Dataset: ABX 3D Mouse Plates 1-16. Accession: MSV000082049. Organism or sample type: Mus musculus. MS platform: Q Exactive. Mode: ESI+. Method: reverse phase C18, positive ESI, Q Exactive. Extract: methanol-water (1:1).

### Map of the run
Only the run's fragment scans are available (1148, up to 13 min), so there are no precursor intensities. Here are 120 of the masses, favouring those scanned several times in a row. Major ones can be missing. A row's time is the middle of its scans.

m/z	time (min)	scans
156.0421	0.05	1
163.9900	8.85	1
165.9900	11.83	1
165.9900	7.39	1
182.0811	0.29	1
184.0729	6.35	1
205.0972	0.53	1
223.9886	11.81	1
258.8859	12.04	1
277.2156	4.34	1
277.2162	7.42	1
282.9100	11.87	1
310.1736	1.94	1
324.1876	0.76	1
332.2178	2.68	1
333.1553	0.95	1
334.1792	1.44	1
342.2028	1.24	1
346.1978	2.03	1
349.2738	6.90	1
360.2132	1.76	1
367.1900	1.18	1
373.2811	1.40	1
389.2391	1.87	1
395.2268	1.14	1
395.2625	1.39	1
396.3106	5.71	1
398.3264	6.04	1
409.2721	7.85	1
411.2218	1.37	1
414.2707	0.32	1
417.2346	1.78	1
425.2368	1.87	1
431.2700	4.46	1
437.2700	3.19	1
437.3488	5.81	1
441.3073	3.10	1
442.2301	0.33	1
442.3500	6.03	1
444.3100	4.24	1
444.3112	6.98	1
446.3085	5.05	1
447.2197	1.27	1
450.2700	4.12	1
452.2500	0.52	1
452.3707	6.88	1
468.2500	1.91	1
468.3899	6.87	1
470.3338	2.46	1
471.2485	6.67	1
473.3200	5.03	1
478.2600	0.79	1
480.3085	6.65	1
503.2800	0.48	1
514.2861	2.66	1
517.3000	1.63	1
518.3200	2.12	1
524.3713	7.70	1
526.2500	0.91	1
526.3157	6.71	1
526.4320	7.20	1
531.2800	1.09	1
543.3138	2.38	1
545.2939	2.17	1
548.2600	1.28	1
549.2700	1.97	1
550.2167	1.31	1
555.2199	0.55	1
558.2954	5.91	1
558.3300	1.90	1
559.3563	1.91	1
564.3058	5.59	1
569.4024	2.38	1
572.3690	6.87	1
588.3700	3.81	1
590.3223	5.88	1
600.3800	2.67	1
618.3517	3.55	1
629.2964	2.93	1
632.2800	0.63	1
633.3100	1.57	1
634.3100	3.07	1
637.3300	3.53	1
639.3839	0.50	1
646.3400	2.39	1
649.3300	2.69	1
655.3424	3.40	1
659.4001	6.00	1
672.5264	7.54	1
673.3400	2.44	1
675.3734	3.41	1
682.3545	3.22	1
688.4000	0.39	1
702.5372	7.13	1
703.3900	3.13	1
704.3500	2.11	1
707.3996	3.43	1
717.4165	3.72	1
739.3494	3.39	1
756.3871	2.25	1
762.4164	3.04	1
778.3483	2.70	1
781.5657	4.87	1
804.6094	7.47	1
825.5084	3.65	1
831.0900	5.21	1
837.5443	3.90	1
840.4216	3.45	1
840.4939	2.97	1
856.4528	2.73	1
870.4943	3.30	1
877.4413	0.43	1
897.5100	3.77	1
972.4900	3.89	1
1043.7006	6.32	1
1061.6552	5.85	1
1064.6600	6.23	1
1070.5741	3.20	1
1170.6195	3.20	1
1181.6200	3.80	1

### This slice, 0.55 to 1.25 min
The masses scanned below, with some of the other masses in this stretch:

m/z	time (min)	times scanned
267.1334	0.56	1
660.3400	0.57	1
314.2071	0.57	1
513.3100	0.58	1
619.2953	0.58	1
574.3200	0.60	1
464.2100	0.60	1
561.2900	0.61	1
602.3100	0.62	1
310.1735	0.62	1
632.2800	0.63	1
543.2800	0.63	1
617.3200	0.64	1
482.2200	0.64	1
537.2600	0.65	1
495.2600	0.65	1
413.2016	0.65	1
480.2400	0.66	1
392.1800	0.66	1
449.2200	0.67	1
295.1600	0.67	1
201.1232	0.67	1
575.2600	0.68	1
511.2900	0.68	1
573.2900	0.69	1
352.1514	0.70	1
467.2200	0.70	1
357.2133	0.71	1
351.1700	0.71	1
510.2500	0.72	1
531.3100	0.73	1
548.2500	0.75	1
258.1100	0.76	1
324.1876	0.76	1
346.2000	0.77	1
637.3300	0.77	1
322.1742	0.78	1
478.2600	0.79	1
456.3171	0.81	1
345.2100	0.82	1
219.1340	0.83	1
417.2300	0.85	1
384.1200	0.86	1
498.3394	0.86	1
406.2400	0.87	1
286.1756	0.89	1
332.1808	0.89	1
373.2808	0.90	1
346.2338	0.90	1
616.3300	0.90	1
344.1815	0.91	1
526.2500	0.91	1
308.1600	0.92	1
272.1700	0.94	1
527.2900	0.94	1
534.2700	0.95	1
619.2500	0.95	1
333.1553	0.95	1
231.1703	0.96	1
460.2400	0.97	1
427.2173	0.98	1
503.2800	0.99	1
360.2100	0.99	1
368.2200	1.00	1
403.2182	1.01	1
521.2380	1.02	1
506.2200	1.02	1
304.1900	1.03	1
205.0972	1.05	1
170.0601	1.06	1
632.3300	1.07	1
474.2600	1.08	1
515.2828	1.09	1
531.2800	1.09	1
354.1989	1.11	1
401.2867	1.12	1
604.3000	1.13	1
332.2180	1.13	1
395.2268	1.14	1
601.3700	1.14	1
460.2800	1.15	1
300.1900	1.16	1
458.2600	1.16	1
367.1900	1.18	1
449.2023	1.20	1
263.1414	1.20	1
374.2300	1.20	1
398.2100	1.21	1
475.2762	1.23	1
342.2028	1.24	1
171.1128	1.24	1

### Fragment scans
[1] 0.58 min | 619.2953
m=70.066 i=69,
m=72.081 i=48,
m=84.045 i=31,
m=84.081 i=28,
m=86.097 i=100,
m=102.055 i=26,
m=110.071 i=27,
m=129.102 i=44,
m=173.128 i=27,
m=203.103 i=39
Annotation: C25H43N6O12+; most likely C25H42N6O12 as [M+H]+. No structure assigned. A better scan would help confirm this.
Fragment ions: 203.103 C8H15N2O4+; 173.128 C8H17N2O2+; 110.071 C5H8N3+; 102.055 C4H8NO2+; 86.097 C5H12N+; 84.081 C5H10N+; 84.045 C4H6NO+; 72.081 C4H10N+; 70.066 C4H8N+

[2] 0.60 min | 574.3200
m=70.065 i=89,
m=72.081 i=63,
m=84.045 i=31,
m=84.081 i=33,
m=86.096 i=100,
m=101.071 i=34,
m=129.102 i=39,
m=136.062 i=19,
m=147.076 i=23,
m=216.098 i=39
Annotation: Fragments with one fitting formula: 147.076 C5H11N2O3+, 136.062 C5H6N5+, 101.071 C4H9N2O+, 86.096 C5H12N+, 84.081 C5H10N+, 84.045 C4H6NO+, 72.081 C4H10N+, 70.065 C4H8N+.

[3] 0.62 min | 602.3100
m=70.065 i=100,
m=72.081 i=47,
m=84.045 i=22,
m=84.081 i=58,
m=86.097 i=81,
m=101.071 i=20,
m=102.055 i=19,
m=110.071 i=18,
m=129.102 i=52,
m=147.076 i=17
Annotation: Fragments with one fitting formula: 147.076 C5H11N2O3+, 110.071 C5H8N3+, 102.055 C4H8NO2+, 101.071 C4H9N2O+, 86.097 C5H12N+, 84.081 C5H10N+, 84.045 C4H6NO+, 72.081 C4H10N+, 70.065 C4H8N+.

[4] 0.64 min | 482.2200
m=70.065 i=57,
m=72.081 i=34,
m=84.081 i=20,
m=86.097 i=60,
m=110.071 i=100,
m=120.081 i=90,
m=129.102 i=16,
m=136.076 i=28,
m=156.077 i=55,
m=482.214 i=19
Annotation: Ion formula probably C19H33N5NaO8+. Another ion of the same compound would help confirm this.
Fragment ions: 156.077 C6H10N3O2+; 136.076 C8H10NO+; 110.071 C5H8N3+; 86.097 C5H12N+; 84.081 C5H10N+; 72.081 C4H10N+; 70.065 C4H8N+

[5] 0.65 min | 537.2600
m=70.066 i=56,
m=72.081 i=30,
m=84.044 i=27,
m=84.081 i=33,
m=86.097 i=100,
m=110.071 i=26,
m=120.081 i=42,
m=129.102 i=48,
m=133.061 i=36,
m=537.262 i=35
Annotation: Fragments with one fitting formula: 110.071 C5H8N3+, 86.097 C5H12N+, 84.081 C5H10N+, 84.044 C4H6NO+, 72.081 C4H10N+, 70.066 C4H8N+. Candidate ion formulas, none certain: C30H37N2O7+ 0.31.

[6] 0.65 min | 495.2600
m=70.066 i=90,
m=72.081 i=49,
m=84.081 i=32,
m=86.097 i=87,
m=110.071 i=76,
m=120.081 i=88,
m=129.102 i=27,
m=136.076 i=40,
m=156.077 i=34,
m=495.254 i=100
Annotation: Fragments with one fitting formula: 136.076 C8H10NO+, 110.071 C5H8N3+, 86.097 C5H12N+, 84.081 C5H10N+, 72.081 C4H10N+, 70.066 C4H8N+. Candidate ion formulas, none certain: C27H35N4O5+ 0.18.

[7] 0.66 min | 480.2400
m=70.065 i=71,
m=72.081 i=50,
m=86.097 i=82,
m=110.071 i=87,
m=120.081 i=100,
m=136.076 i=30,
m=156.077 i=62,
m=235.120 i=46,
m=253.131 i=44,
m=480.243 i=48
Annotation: Fragments with one fitting formula: 156.077 C6H10N3O2+, 136.076 C8H10NO+, 110.071 C5H8N3+, 86.097 C5H12N+, 72.081 C4H10N+, 70.065 C4H8N+.

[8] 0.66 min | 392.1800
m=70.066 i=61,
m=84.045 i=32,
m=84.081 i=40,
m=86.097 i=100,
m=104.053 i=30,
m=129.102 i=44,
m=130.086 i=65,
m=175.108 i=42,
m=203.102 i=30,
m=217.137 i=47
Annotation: Fragments with one fitting formula: 130.086 C6H12NO2+, 86.097 C5H12N+, 84.081 C5H10N+, 84.045 C4H6NO+, 70.066 C4H8N+.

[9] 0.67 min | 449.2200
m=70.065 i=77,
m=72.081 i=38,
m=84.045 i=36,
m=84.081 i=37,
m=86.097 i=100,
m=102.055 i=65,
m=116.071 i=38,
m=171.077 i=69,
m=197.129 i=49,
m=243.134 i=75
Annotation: Fragments with one fitting formula: 171.077 C7H11N2O3+, 116.071 C5H10NO2+, 102.055 C4H8NO2+, 86.097 C5H12N+, 84.081 C5H10N+, 84.045 C4H6NO+, 72.081 C4H10N+, 70.065 C4H8N+.

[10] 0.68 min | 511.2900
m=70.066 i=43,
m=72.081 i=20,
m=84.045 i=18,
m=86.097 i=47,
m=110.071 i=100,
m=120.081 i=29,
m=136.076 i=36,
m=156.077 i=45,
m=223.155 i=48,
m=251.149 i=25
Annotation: Fragments with one fitting formula: 156.077 C6H10N3O2+, 136.076 C8H10NO+, 110.071 C5H8N3+, 86.097 C5H12N+, 84.045 C4H6NO+, 72.081 C4H10N+, 70.066 C4H8N+.

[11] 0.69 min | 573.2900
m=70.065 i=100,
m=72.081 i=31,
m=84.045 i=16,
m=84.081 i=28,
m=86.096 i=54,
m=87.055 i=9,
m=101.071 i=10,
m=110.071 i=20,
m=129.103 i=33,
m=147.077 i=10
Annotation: Fragments with one fitting formula: 147.077 C5H11N2O3+, 110.071 C5H8N3+, 101.071 C4H9N2O+, 87.055 C3H7N2O+, 86.096 C5H12N+, 84.081 C5H10N+, 84.045 C4H6NO+, 72.081 C4H10N+, 70.065 C4H8N+.

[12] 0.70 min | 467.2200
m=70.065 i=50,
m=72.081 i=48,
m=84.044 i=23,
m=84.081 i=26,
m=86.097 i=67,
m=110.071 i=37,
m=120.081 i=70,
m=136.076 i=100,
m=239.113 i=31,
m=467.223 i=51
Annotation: Fragments with one fitting formula: 136.076 C8H10NO+, 110.071 C5H8N3+, 86.097 C5H12N+, 84.081 C5H10N+, 84.044 C4H6NO+, 72.081 C4H10N+, 70.065 C4H8N+.

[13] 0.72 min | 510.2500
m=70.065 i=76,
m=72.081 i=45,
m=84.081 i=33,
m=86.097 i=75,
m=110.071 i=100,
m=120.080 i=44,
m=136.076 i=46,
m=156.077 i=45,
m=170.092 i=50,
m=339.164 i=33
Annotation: Fragments with one fitting formula: 170.092 C7H12N3O2+, 156.077 C6H10N3O2+, 136.076 C8H10NO+, 110.071 C5H8N3+, 86.097 C5H12N+, 84.081 C5H10N+, 72.081 C4H10N+, 70.065 C4H8N+.

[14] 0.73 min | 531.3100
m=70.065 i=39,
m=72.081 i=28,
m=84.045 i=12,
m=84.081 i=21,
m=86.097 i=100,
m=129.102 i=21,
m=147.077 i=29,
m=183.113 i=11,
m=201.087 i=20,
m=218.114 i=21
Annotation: Ion formula probably C26H47N2O7S+. This spectrum alone may not be enough to confirm it.
Possible structures for C26H43NO7S [M+NH4]+ (probability): CC(CCC(=O)NCCS(=O)(=O)O)C1CCC2C3C(=O)C(O)C4CC(O)CCC4(C)C3CCC12C (in silico) 0.07; 7-oxo-taurodeoxycholate, CC(CCC(=O)NCCS(=O)(=O)O)C1CCC2C3C(=O)CC4CC(O)CCC4(C)C3CC(O)C12C 0.05; other 0.88
Fragment ions: 201.087 C8H13N2O4+; 183.113 C9H15N2O2+; 147.077 C5H11N2O3+; 86.097 C5H12N+; 84.081 C5H10N+; 84.045 C4H6NO+; 72.081 C4H10N+; 70.065 C4H8N+

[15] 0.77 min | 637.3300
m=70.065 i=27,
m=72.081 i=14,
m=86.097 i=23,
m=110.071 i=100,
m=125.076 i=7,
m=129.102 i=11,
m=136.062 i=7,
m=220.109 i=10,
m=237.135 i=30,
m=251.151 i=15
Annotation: Fragments with one fitting formula: 136.062 C5H6N5+, 110.071 C5H8N3+, 86.097 C5H12N+, 72.081 C4H10N+, 70.065 C4H8N+.

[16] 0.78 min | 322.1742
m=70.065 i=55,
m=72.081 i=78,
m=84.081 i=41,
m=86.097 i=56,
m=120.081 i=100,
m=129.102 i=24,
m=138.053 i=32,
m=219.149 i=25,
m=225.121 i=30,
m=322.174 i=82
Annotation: Ion formula probably C16H24N3O4+.
Possible structures for C16H23N3O4 [M+H]+ (probability): Phe-Val-Gly, CC(C)C(NC(=O)C(N)Cc1ccccc1)C(=O)NCC(=O)O 0.15; other 0.85
Fragment ions: 322.174 C16H24N3O4+ (precursor); 219.149 C13H19N2O+; 86.097 C5H12N+; 84.081 C5H10N+; 72.081 C4H10N+; 70.065 C4H8N+

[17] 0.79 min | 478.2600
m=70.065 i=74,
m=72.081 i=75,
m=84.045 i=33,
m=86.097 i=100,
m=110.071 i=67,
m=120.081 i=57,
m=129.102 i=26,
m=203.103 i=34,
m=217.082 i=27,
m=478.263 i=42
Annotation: Fragments with one fitting formula: 110.071 C5H8N3+, 86.097 C5H12N+, 84.045 C4H6NO+, 72.081 C4H10N+, 70.065 C4H8N+.

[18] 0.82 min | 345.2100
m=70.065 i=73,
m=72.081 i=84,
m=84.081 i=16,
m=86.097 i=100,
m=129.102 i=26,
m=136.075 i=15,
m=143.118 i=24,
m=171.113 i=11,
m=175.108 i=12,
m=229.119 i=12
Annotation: Fragments with one fitting formula: 143.118 C7H15N2O+, 86.097 C5H12N+, 84.081 C5H10N+, 72.081 C4H10N+, 70.065 C4H8N+.

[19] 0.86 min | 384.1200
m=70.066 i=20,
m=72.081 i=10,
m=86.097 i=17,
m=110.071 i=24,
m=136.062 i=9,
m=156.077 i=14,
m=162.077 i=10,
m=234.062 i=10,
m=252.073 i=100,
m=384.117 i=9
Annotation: Fragments with one fitting formula: 162.077 C7H8N5+, 136.062 C5H6N5+, 110.071 C5H8N3+, 86.097 C5H12N+, 72.081 C4H10N+, 70.066 C4H8N+.

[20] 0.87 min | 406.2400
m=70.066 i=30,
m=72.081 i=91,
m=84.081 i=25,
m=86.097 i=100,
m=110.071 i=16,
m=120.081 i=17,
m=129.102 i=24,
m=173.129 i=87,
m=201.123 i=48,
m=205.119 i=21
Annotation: Fragments with one fitting formula: 173.129 C8H17N2O2+, 110.071 C5H8N3+, 86.097 C5H12N+, 84.081 C5H10N+, 72.081 C4H10N+, 70.066 C4H8N+.

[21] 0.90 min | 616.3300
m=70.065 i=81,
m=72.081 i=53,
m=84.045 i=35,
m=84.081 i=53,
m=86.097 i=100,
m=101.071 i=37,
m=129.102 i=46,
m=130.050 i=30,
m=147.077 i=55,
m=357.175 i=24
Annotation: Ion formula probably C26H46N7O10+. Another ion of the same compound would help confirm this.
Fragment ions: 357.175 C14H29O10+; 147.077 C5H11N2O3+; 130.050 C5H8NO3+; 101.071 C4H9N2O+; 86.097 C5H12N+; 84.081 C5H10N+; 84.045 C4H6NO+; 72.081 C4H10N+; 70.065 C4H8N+

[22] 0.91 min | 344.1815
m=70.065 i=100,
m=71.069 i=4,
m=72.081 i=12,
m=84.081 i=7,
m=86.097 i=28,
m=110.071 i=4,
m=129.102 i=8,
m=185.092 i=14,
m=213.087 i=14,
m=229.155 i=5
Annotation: [M+H]+ of C15H25N3O6; a weak lead is Asp-Pro-Ile, CCC(C)C(NC(=O)C1CCCN1C(=O)C(N)CC(=O)O)C(=O)O or something close to it.
Possible structures for C15H25N3O6 [M+H]+ (probability): Asp-Pro-Ile, CCC(C)C(NC(=O)C1CCCN1C(=O)C(N)CC(=O)O)C(=O)O 0.24; Asp-Pro-Leu, CC(C)CC(NC(=O)C1CCCN1C(=O)C(N)CC(=O)O)C(=O)O 0.16; other 0.60
Fragment ions: 229.155 C11H21N2O3+; 213.087 C9H13N2O4+; 185.092 C8H13N2O3+; 110.071 C5H8N3+; 86.097 C5H12N+; 84.081 C5H10N+; 72.081 C4H10N+; 70.065 C4H8N+

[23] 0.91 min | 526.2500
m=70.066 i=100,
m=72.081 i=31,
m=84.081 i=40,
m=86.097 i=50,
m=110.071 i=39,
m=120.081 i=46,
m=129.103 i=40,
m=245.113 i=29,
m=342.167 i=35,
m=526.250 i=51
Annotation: Ion formula probably C23H36N5O9+. Another ion of the same compound would help confirm this.
Fragment ions: 526.250 C23H36N5O9+ (precursor); 342.167 C15H24N3O6+; 245.113 C10H17N2O5+; 110.071 C5H8N3+; 86.097 C5H12N+; 84.081 C5H10N+; 72.081 C4H10N+; 70.066 C4H8N+

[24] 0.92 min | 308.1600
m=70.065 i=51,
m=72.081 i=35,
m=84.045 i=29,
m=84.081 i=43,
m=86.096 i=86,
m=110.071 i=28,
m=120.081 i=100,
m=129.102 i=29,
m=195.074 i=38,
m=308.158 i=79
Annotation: Fragments with one fitting formula: 110.071 C5H8N3+, 86.096 C5H12N+, 84.081 C5H10N+, 84.045 C4H6NO+, 72.081 C4H10N+, 70.065 C4H8N+. Candidate ion formulas, none certain: C15H22N3O4+ 0.35.

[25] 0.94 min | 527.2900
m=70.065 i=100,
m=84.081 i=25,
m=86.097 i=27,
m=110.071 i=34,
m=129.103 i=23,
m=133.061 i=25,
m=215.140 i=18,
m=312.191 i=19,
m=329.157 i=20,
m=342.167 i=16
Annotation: Fragments with one fitting formula: 110.071 C5H8N3+, 86.097 C5H12N+, 84.081 C5H10N+, 70.065 C4H8N+. Candidate ion formulas, none certain: C25H43N4O6S+ 0.20.

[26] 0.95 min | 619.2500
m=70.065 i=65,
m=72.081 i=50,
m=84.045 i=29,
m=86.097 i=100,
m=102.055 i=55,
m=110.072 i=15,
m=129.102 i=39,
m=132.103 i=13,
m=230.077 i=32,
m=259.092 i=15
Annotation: Fragments with one fitting formula: 132.103 C6H14NO2+, 102.055 C4H8NO2+, 86.097 C5H12N+, 84.045 C4H6NO+, 72.081 C4H10N+, 70.065 C4H8N+.

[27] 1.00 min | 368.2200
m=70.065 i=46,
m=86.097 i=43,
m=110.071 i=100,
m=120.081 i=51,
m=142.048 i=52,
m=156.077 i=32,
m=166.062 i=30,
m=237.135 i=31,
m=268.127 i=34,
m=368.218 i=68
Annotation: Fragments with one fitting formula: 156.077 C6H10N3O2+, 110.071 C5H8N3+, 86.097 C5H12N+, 70.065 C4H8N+.

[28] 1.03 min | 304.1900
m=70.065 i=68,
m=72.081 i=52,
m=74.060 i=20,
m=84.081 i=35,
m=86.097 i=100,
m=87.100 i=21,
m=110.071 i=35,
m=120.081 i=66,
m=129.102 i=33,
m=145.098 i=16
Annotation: Fragments with one fitting formula: 110.071 C5H8N3+, 86.097 C5H12N+, 84.081 C5H10N+, 74.060 C3H8NO+, 72.081 C4H10N+, 70.065 C4H8N+. Candidate ion formulas, none certain: C18H26NO3+ 0.42.

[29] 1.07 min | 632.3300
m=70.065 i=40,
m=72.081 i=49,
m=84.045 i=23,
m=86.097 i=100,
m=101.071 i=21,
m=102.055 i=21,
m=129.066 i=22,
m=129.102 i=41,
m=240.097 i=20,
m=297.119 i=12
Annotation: Fragments with one fitting formula: 129.066 C5H9N2O2+, 102.055 C4H8NO2+, 101.071 C4H9N2O+, 86.097 C5H12N+, 84.045 C4H6NO+, 72.081 C4H10N+, 70.065 C4H8N+.

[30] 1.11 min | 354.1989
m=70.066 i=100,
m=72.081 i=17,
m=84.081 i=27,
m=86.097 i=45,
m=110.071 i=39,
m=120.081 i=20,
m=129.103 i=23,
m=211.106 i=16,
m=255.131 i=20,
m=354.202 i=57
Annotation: C15H29N3NaO5+; most likely C15H29N3O5 as [M+Na]+. No structure assigned. Another ion of the same compound would help confirm this.
Fragment ions: 354.202 C15H29N3NaO5+ (precursor); 255.131 C10H20N2NaO4+ (loss of C5H9NO); 211.106 C8H16N2NaO3+; 110.071 C5H8N3+; 86.097 C5H12N+; 84.081 C5H10N+; 72.081 C4H10N+; 70.066 C4H8N+

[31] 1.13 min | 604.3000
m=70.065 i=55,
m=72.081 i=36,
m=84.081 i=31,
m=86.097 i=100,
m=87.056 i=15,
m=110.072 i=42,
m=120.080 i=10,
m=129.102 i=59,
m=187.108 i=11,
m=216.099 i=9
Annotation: Fragments with one fitting formula: 110.072 C5H8N3+, 87.056 C3H7N2O+, 86.097 C5H12N+, 84.081 C5H10N+, 72.081 C4H10N+, 70.065 C4H8N+.

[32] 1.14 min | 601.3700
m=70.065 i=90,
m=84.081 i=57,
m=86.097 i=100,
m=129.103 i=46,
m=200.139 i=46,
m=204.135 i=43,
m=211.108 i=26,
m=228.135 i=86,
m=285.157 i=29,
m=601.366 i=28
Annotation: C26H49N8O8+; most likely C26H48N8O8 as [M+H]+. No structure assigned.
Fragment ions: 601.366 C26H49N8O8+ (precursor); 228.135 C10H18N3O3+; 211.108 C10H15N2O3+; 204.135 C8H18N3O3+; 200.139 C9H18N3O2+; 86.097 C5H12N+; 84.081 C5H10N+; 70.065 C4H8N+

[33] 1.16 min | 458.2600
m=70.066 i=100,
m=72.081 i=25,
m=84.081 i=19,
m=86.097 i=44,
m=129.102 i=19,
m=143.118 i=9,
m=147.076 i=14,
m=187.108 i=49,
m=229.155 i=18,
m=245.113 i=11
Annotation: Fragments with one fitting formula: 147.076 C5H11N2O3+, 143.118 C7H15N2O+, 86.097 C5H12N+, 84.081 C5H10N+, 72.081 C4H10N+, 70.066 C4H8N+.

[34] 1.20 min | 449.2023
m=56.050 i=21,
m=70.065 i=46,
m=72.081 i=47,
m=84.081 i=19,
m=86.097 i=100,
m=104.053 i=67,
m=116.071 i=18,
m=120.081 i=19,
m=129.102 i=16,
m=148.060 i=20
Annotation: Fragments with one fitting formula: 116.071 C5H10NO2+, 86.097 C5H12N+, 84.081 C5H10N+, 72.081 C4H10N+, 70.065 C4H8N+, 56.050 C3H6N+.

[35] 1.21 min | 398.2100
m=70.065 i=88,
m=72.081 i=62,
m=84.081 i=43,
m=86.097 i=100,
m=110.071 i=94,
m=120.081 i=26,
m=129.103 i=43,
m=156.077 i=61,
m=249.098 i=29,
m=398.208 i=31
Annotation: Ion formula probably C22H28N3O4+.
Fragment ions: 398.208 C22H28N3O4+ (precursor); 156.077 C6H10N3O2+; 110.071 C5H8N3+; 86.097 C5H12N+; 84.081 C5H10N+; 72.081 C4H10N+; 70.065 C4H8N+

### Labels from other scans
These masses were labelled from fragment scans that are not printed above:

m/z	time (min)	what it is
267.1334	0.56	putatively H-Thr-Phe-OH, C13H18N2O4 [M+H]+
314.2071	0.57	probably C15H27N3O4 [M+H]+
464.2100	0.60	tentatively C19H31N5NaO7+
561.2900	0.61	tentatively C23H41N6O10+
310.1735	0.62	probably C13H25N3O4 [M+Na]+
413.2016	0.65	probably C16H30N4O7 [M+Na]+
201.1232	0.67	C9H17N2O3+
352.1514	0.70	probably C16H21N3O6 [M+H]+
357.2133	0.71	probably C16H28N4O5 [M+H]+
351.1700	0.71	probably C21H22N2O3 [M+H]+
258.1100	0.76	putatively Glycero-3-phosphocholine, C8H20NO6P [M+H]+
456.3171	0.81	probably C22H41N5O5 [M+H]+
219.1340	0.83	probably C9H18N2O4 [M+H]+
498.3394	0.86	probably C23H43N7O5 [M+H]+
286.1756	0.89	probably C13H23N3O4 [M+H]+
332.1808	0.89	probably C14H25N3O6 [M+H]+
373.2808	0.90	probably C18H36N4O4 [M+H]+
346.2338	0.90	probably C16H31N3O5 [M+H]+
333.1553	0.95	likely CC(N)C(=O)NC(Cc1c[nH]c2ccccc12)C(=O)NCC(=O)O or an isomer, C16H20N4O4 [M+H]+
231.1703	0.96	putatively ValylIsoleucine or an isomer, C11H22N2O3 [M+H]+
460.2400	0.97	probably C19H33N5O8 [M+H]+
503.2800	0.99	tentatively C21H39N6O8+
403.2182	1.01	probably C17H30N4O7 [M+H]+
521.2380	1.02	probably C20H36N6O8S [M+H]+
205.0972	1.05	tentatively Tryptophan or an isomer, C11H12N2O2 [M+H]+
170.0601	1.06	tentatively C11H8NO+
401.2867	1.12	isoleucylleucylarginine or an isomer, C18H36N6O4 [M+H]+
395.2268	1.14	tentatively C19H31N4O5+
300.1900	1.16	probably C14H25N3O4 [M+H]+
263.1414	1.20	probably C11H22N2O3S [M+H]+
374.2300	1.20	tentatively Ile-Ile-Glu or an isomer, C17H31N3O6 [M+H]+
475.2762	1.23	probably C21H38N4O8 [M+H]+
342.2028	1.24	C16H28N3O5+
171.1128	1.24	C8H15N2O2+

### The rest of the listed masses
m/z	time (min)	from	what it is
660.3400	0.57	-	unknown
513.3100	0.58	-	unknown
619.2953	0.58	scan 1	probably C25H42N6O12 [M+H]+
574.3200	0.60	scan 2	unknown
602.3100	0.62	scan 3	unknown
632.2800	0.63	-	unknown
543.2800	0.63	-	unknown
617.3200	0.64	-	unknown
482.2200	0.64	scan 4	tentatively C19H33N5NaO8+
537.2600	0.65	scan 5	unknown
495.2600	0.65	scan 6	unknown
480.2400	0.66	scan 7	unknown
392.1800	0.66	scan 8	unknown
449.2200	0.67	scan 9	unknown
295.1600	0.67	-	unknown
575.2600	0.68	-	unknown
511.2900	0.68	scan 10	unknown
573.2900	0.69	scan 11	unknown
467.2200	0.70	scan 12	unknown
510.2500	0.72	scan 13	unknown
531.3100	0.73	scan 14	tentatively C26H47N2O7S+
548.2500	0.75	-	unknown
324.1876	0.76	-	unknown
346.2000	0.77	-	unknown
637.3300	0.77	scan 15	unknown
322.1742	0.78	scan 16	tentatively C16H24N3O4+
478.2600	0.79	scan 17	unknown
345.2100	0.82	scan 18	unknown
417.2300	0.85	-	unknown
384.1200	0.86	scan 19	unknown
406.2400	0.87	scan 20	unknown
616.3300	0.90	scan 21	tentatively C26H46N7O10+
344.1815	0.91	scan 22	tentatively Asp-Pro-Ile or an isomer, C15H25N3O6 [M+H]+
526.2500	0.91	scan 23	tentatively C23H36N5O9+
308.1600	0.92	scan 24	unknown
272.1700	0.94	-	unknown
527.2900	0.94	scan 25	unknown
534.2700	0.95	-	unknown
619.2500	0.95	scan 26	unknown
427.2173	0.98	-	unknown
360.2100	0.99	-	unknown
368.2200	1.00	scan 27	unknown
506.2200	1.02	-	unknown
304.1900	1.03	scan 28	unknown
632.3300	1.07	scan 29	unknown
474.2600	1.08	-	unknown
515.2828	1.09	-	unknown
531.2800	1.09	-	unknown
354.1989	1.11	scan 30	probably C15H29N3O5 [M+Na]+
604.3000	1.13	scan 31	unknown
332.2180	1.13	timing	probably [M+H]+ of the molecule that gives 354.1989 (C15H29N3O5)
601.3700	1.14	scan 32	probably C26H48N8O8 [M+H]+
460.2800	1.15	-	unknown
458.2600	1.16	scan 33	unknown
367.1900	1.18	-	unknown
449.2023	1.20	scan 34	unknown
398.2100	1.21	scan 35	tentatively C22H28N3O4+

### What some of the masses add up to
- At 1.11 min, 2 masses probably come from one molecule, C15H29N3O5: 354.1989 [M+Na]+ and 332.2180 [M+H]+.